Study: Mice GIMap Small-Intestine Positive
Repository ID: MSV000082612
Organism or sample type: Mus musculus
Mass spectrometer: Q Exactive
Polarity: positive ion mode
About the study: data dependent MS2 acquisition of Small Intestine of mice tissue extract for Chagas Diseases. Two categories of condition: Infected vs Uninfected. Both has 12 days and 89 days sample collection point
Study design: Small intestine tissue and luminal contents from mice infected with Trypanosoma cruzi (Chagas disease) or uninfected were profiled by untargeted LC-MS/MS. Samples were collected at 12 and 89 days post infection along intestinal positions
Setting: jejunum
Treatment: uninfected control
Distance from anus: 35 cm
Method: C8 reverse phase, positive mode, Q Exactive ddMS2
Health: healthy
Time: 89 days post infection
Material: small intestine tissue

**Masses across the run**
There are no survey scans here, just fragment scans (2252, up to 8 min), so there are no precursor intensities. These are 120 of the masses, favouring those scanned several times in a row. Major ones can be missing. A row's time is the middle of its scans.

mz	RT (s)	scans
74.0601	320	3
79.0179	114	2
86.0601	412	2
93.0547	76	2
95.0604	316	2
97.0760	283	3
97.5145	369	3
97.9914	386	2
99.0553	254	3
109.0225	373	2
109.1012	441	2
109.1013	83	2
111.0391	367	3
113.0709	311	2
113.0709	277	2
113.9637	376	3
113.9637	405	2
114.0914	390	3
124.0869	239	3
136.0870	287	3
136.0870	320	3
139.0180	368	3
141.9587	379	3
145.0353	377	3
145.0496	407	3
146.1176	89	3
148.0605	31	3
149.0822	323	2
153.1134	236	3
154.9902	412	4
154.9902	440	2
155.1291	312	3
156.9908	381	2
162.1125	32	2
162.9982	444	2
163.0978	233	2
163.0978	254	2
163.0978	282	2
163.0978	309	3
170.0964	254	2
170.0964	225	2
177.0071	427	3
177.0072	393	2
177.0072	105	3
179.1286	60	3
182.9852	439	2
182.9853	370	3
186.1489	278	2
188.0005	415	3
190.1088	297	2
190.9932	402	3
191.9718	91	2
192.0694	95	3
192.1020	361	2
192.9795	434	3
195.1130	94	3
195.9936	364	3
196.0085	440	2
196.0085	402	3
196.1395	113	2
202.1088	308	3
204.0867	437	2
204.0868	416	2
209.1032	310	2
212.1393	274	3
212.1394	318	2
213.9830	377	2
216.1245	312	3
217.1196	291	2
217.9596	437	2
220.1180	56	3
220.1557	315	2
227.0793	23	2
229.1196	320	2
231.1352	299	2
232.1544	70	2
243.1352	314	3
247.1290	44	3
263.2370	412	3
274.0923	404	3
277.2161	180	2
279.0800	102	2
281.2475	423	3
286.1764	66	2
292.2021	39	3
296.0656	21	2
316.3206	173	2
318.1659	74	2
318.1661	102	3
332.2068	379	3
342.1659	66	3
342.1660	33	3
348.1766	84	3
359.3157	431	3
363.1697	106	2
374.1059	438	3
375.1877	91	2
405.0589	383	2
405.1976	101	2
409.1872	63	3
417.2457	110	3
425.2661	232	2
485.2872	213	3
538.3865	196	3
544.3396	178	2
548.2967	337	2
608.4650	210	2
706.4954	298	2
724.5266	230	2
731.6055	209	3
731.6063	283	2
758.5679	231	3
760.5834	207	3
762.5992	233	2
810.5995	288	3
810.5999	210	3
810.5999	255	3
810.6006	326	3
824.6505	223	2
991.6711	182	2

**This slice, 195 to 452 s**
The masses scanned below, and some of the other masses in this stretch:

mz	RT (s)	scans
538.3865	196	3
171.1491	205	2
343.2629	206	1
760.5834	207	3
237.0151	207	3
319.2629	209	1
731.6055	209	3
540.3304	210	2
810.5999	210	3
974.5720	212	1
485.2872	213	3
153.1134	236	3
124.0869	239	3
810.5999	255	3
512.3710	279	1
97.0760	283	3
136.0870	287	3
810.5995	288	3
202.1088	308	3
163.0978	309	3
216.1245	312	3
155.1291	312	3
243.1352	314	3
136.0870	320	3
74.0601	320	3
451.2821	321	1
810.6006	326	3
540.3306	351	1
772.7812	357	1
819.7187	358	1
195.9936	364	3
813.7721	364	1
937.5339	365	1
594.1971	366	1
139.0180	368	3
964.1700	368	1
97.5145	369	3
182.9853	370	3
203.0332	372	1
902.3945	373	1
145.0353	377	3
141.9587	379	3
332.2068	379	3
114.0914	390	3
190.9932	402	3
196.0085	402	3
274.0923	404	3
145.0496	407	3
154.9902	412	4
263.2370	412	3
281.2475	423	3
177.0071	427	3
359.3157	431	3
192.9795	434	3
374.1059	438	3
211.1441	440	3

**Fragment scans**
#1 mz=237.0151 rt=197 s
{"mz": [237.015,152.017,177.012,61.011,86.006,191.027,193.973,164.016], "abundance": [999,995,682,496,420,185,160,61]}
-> [M+H]+ of C10H8N2OS2; best candidate, uncertain: 2-(4,5-dihydro-1,3-thiazol-2-yl)-1,3-benzothiazol-6-ol, Oc1ccc2nc(C3=NCCS3)sc2c1. Confidence 0.51.
Peaks: 237.015: C10H9N2OS2+ (precursor); 191.027: C9H7N2OS+ loss of CH2S; 177.012: C8H5N2OS+ loss of C2H4S; 164.016: C8H6NOS+ loss of C2H3NS; 152.017: C7H6NOS+ loss of C3H3NS; 86.006: C3H4NS+; 61.011: C2H5S+
Possible structures for C10H8N2OS2 [M+H]+ (probability): 2-(4,5-dihydro-1,3-thiazol-2-yl)-1,3-benzothiazol-6-ol, Oc1ccc2nc(C3=NCCS3)sc2c1 (0.51); 2-(4,5-dihydro-1,3-thiazol-2-yl)-1,2-benzothiazol-3-one, O=c1c2ccccc2sn1C1=NCCS1 (0.04); 2-(4,5-dihydro-1,3-thiazol-2-yl)-1,3-benzothiazol-4-ol, Oc1cccc2sc(C3=NCCS3)nc12 (0.04); none of these (0.41)

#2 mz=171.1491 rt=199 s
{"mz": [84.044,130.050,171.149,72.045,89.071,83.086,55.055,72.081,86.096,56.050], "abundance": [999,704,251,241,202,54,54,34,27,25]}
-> C9H19N2O+; most likely C9H18N2O as [M+H]+. No structure assigned. Confidence 0.79.
Peaks: 171.149: C9H19N2O+ (precursor); 89.071: C3H9N2O+ loss of C6H10; 84.044: C4H6NO+ loss of C5H13N; 83.086: C6H11+ loss of C3H8N2O; 72.045: C3H6NO+ loss of C6H13N; 55.055: C4H7+

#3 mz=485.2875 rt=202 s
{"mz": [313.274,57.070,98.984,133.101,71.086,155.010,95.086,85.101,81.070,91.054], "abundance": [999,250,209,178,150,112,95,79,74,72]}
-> Tentatively the lipid LPG 16:0 (C22H45O9P, [M+H]+). Confidence 0.65.
Peaks: 313.274: C19H37O3+; 155.010: C3H8O5P+; 133.101: C10H13+; 98.984: H4O4P+; 95.086: C7H11+; 91.054: C7H7+; 85.101: C6H13+; 81.070: C6H9+; 71.086: C5H11+; 57.070: C4H9+

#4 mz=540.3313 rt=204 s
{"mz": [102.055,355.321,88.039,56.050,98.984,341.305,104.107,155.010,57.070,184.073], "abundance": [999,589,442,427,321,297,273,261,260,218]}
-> Tentatively the lipid LPS 19:0 (C25H50NO9P, [M+H]+). Confidence 0.70.
Peaks: 355.321: C22H43O3+; 341.305: C21H41O3+; 184.073: C5H15NO4P+; 155.010: C3H8O5P+; 104.107: C5H14NO+; 102.055: C4H8NO2+; 98.984: H4O4P+; 88.039: C3H6NO2+; 57.070: C4H9+; 56.050: C3H6N+

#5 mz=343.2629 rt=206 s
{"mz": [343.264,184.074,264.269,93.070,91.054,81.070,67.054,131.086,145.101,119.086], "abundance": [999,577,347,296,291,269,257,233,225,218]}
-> By mass alone: 145.101 C11H13+, 131.086 C10H11+, 119.086 C9H11+, 93.070 C7H9+, 91.054 C7H7+, 81.070 C6H9+, 67.054 C5H7+. Often a marker: 91.054 (benzyl or tropylium); isomers are possible.

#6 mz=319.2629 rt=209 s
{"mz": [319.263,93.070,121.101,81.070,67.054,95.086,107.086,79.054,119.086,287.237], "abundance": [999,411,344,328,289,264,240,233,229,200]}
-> Tentatively the lipid FA 20:3;O methyl ester (C21H36O3, [M+H-H2O]+). Confidence 0.74.
Peaks: 319.263: C21H35O2+ (precursor); 287.237: C20H31O+ loss of CH4O; 121.101: C9H13+; 119.086: C9H11+; 107.086: C8H11+; 95.086: C7H11+; 93.070: C7H9+; 81.070: C6H9+; 79.054: C6H7+; 67.054: C5H7+

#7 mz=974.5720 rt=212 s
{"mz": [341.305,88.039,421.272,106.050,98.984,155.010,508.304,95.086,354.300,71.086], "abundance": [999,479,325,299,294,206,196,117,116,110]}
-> By mass alone: 106.050 C3H8NO3+, 95.086 C7H11+, 88.039 C3H6NO2+, 71.086 C5H11+.

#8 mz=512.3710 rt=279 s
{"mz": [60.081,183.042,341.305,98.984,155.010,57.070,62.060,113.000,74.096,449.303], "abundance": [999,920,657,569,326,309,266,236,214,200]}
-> Tentative composition C25H55NO7P+. Confidence 0.66.
Peaks: 449.303: C23H46O6P+; 341.305: C21H41O3+; 183.042: C5H12O5P+; 155.010: C3H8O5P+; 113.000: CH6O4P+; 98.984: H4O4P+; 57.070: C4H9+

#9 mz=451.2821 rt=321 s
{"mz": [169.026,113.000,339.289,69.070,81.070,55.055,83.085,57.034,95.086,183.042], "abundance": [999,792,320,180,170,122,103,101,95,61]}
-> [M+H]+ of C22H43O7P; a weak lead is CCCCCCCCC=CCCCCCCCC(=O)OCC(O)COP(=O)(O)OC or something close to it. Confidence 0.52.
Peaks: 339.289: C21H39O3+; 183.042: C5H12O5P+; 169.026: C4H10O5P+; 113.000: CH6O4P+; 95.086: C7H11+; 83.085: C6H11+; 81.070: C6H9+; 69.070: C5H9+; 57.034: C3H5O+; 55.055: C4H7+
Possible structures for C22H43O7P [M+H]+ (probability): CCCCCCCCC=CCCCCCCCC(=O)OCC(O)COP(=O)(O)OC (0.31); CCCCCCCCC=CCCCCCCCC(=O)OC(CO)COP(=O)(O)OC (0.07); none of these (0.62)

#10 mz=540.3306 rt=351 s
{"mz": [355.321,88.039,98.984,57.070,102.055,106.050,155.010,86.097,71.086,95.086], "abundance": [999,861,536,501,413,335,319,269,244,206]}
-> Tentatively the lipid LPS 19:0 (C25H50NO9P, [M+H]+). Confidence 0.70.
Peaks: 355.321: C22H43O3+; 155.010: C3H8O5P+; 106.050: C3H8NO3+; 102.055: C4H8NO2+; 98.984: H4O4P+; 95.086: C7H11+; 88.039: C3H6NO2+; 86.097: C5H12N+; 71.086: C5H11+; 57.070: C4H9+

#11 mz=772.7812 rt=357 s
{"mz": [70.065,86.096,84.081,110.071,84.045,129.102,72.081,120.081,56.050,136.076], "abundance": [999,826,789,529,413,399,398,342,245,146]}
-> By mass alone: 136.076 C8H10NO+, 129.102 C6H13N2O+, 120.081 C8H10N+, 110.071 C5H8N3+, 86.096 C5H12N+, 84.081 C5H10N+, 84.045 C4H6NO+, 72.081 C4H10N+, 70.065 C4H8N+, 56.050 C3H6N+. Often a marker: 120.081 (phenylalanine immonium), 110.071 (histidine immonium), 86.096 (leucine or isoleucine immonium); isomers are possible.

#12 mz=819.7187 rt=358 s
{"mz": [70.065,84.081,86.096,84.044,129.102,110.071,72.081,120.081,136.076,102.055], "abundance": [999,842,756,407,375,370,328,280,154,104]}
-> By mass alone: 136.076 C8H10NO+, 129.102 C6H13N2O+, 120.081 C8H10N+, 110.071 C5H8N3+, 102.055 C4H8NO2+, 86.096 C5H12N+, 84.081 C5H10N+, 84.044 C4H6NO+, 72.081 C4H10N+, 70.065 C4H8N+. Often a marker: 136.076 (tyrosine immonium), 120.081 (phenylalanine immonium), 110.071 (histidine immonium); isomers are possible.

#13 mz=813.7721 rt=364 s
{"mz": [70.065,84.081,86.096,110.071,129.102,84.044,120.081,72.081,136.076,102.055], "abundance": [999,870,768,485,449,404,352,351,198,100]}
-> By mass alone: 136.076 C8H10NO+, 129.102 C6H13N2O+, 120.081 C8H10N+, 110.071 C5H8N3+, 102.055 C4H8NO2+, 86.096 C5H12N+, 84.081 C5H10N+, 84.044 C4H6NO+, 72.081 C4H10N+, 70.065 C4H8N+. Often a marker: 136.076 (tyrosine immonium), 120.081 (phenylalanine immonium), 110.071 (histidine immonium); isomers are possible.

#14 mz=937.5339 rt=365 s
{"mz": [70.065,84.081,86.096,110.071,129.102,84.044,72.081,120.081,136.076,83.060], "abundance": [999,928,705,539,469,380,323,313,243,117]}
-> By mass alone: 136.076 C8H10NO+, 129.102 C6H13N2O+, 120.081 C8H10N+, 110.071 C5H8N3+, 86.096 C5H12N+, 84.081 C5H10N+, 84.044 C4H6NO+, 83.060 C4H7N2+, 72.081 C4H10N+, 70.065 C4H8N+. Often a marker: 136.076 (tyrosine immonium), 120.081 (phenylalanine immonium), 110.071 (histidine immonium); isomers are possible.

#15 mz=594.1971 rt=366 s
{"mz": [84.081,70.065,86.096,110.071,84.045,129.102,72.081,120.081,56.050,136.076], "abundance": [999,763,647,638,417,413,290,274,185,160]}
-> By mass alone: 136.076 C8H10NO+, 129.102 C6H13N2O+, 120.081 C8H10N+, 110.071 C5H8N3+, 86.096 C5H12N+, 84.081 C5H10N+, 84.045 C4H6NO+, 72.081 C4H10N+, 70.065 C4H8N+, 56.050 C3H6N+. Often a marker: 136.076 (tyrosine immonium), 120.081 (phenylalanine immonium), 110.071 (histidine immonium); isomers are possible.

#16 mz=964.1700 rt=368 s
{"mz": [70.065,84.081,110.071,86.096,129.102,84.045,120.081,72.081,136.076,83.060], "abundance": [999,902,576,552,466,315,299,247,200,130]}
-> By mass alone: 136.076 C8H10NO+, 129.102 C6H13N2O+, 120.081 C8H10N+, 110.071 C5H8N3+, 86.096 C5H12N+, 84.081 C5H10N+, 84.045 C4H6NO+, 83.060 C4H7N2+, 72.081 C4H10N+, 70.065 C4H8N+. Often a marker: 136.076 (tyrosine immonium), 120.081 (phenylalanine immonium), 110.071 (histidine immonium); isomers are possible.

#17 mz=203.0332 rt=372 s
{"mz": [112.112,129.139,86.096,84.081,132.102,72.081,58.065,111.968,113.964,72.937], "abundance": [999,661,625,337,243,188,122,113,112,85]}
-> By mass alone: 58.065 C3H8N+.

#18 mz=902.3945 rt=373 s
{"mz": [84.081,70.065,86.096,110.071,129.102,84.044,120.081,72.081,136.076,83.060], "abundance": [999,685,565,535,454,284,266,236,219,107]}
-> By mass alone: 136.076 C8H10NO+, 129.102 C6H13N2O+, 120.081 C8H10N+, 110.071 C5H8N3+, 86.096 C5H12N+, 84.081 C5H10N+, 84.044 C4H6NO+, 83.060 C4H7N2+, 72.081 C4H10N+, 70.065 C4H8N+. Often a marker: 136.076 (tyrosine immonium), 120.081 (phenylalanine immonium), 110.071 (histidine immonium); isomers are possible.

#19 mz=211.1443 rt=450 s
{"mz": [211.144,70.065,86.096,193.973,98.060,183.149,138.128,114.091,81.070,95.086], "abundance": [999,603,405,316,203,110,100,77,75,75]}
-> Likely Cyclo(proline-leucine), CC(C)CC1NC(=O)C2CCCN2C1=O or a close isomer (C11H18N2O2, [M+H]+). Confidence 0.87. Class: Carboxylic acids and derivatives.
Peaks: 211.144: C11H19N2O2+ (precursor); 183.149: C10H19N2O+ loss of CO; 138.128: C9H16N+ loss of C2H3NO2; 114.091: C6H12NO+ loss of C5H7NO; 98.060: C5H8NO+; 95.086: C7H11+; 86.096: C5H12N+; 81.070: C6H9+; 70.065: C4H8N+
Possible structures for C11H18N2O2 [M+H]+ (probability): Cyclo(proline-leucine), CC(C)CC1NC(=O)C2CCCN2C1=O (0.41); none of these (0.59)

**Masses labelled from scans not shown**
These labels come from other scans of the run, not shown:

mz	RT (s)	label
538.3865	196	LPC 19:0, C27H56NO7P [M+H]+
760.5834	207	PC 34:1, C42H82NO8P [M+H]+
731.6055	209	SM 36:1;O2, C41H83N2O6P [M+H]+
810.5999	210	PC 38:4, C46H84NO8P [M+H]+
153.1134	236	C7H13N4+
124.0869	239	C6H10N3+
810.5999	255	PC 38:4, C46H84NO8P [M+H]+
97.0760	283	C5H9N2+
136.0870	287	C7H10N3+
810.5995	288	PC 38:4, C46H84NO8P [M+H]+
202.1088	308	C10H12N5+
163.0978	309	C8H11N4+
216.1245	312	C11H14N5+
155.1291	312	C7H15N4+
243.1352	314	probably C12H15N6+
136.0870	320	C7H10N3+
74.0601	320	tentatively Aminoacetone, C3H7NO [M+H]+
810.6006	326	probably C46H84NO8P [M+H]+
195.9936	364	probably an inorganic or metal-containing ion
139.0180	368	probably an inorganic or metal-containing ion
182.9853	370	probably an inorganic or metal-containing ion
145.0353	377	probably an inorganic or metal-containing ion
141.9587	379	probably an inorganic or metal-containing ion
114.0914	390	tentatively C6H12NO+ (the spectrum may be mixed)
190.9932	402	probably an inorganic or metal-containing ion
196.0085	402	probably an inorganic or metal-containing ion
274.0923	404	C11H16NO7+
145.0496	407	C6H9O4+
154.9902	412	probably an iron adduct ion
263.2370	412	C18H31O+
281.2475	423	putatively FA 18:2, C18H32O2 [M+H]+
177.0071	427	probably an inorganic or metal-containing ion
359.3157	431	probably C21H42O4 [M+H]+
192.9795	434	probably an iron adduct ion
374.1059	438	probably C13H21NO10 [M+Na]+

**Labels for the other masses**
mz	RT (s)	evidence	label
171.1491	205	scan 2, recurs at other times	probably C9H18N2O [M+H]+ (perhaps background, or a peak's tail)
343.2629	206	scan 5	unknown
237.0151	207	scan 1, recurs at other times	tentatively 2-(4,5-dihydro-1,3-thiazol-2-yl)-1,3-benzothiazol-6-ol, C10H8N2OS2 [M+H]+ (perhaps background, or a peak's tail)
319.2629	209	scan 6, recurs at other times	tentatively FA 20:3;O methyl ester, C21H36O3 [M+H-H2O]+ (perhaps background, or a peak's tail)
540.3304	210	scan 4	tentatively LPS 19:0, C25H50NO9P [M+H]+
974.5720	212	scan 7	unknown
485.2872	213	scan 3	tentatively LPG 16:0, C22H45O9P [M+H]+
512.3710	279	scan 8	tentatively C25H55NO7P+
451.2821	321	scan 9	tentatively CCCCCCCCC=CCCCCCCCC(=O)OCC(O)COP(=O)(O)OC or an isomer, C22H43O7P [M+H]+
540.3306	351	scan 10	tentatively LPS 19:0, C25H50NO9P [M+H]+
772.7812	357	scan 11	unknown
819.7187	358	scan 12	unknown
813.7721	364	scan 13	unknown
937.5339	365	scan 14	unknown
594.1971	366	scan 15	unknown
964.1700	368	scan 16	unknown
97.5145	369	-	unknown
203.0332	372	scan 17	unknown
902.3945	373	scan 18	unknown
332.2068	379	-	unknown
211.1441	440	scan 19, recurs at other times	likely Cyclo(proline-leucine) or an isomer, C11H18N2O2 [M+H]+ (perhaps background, or a peak's tail)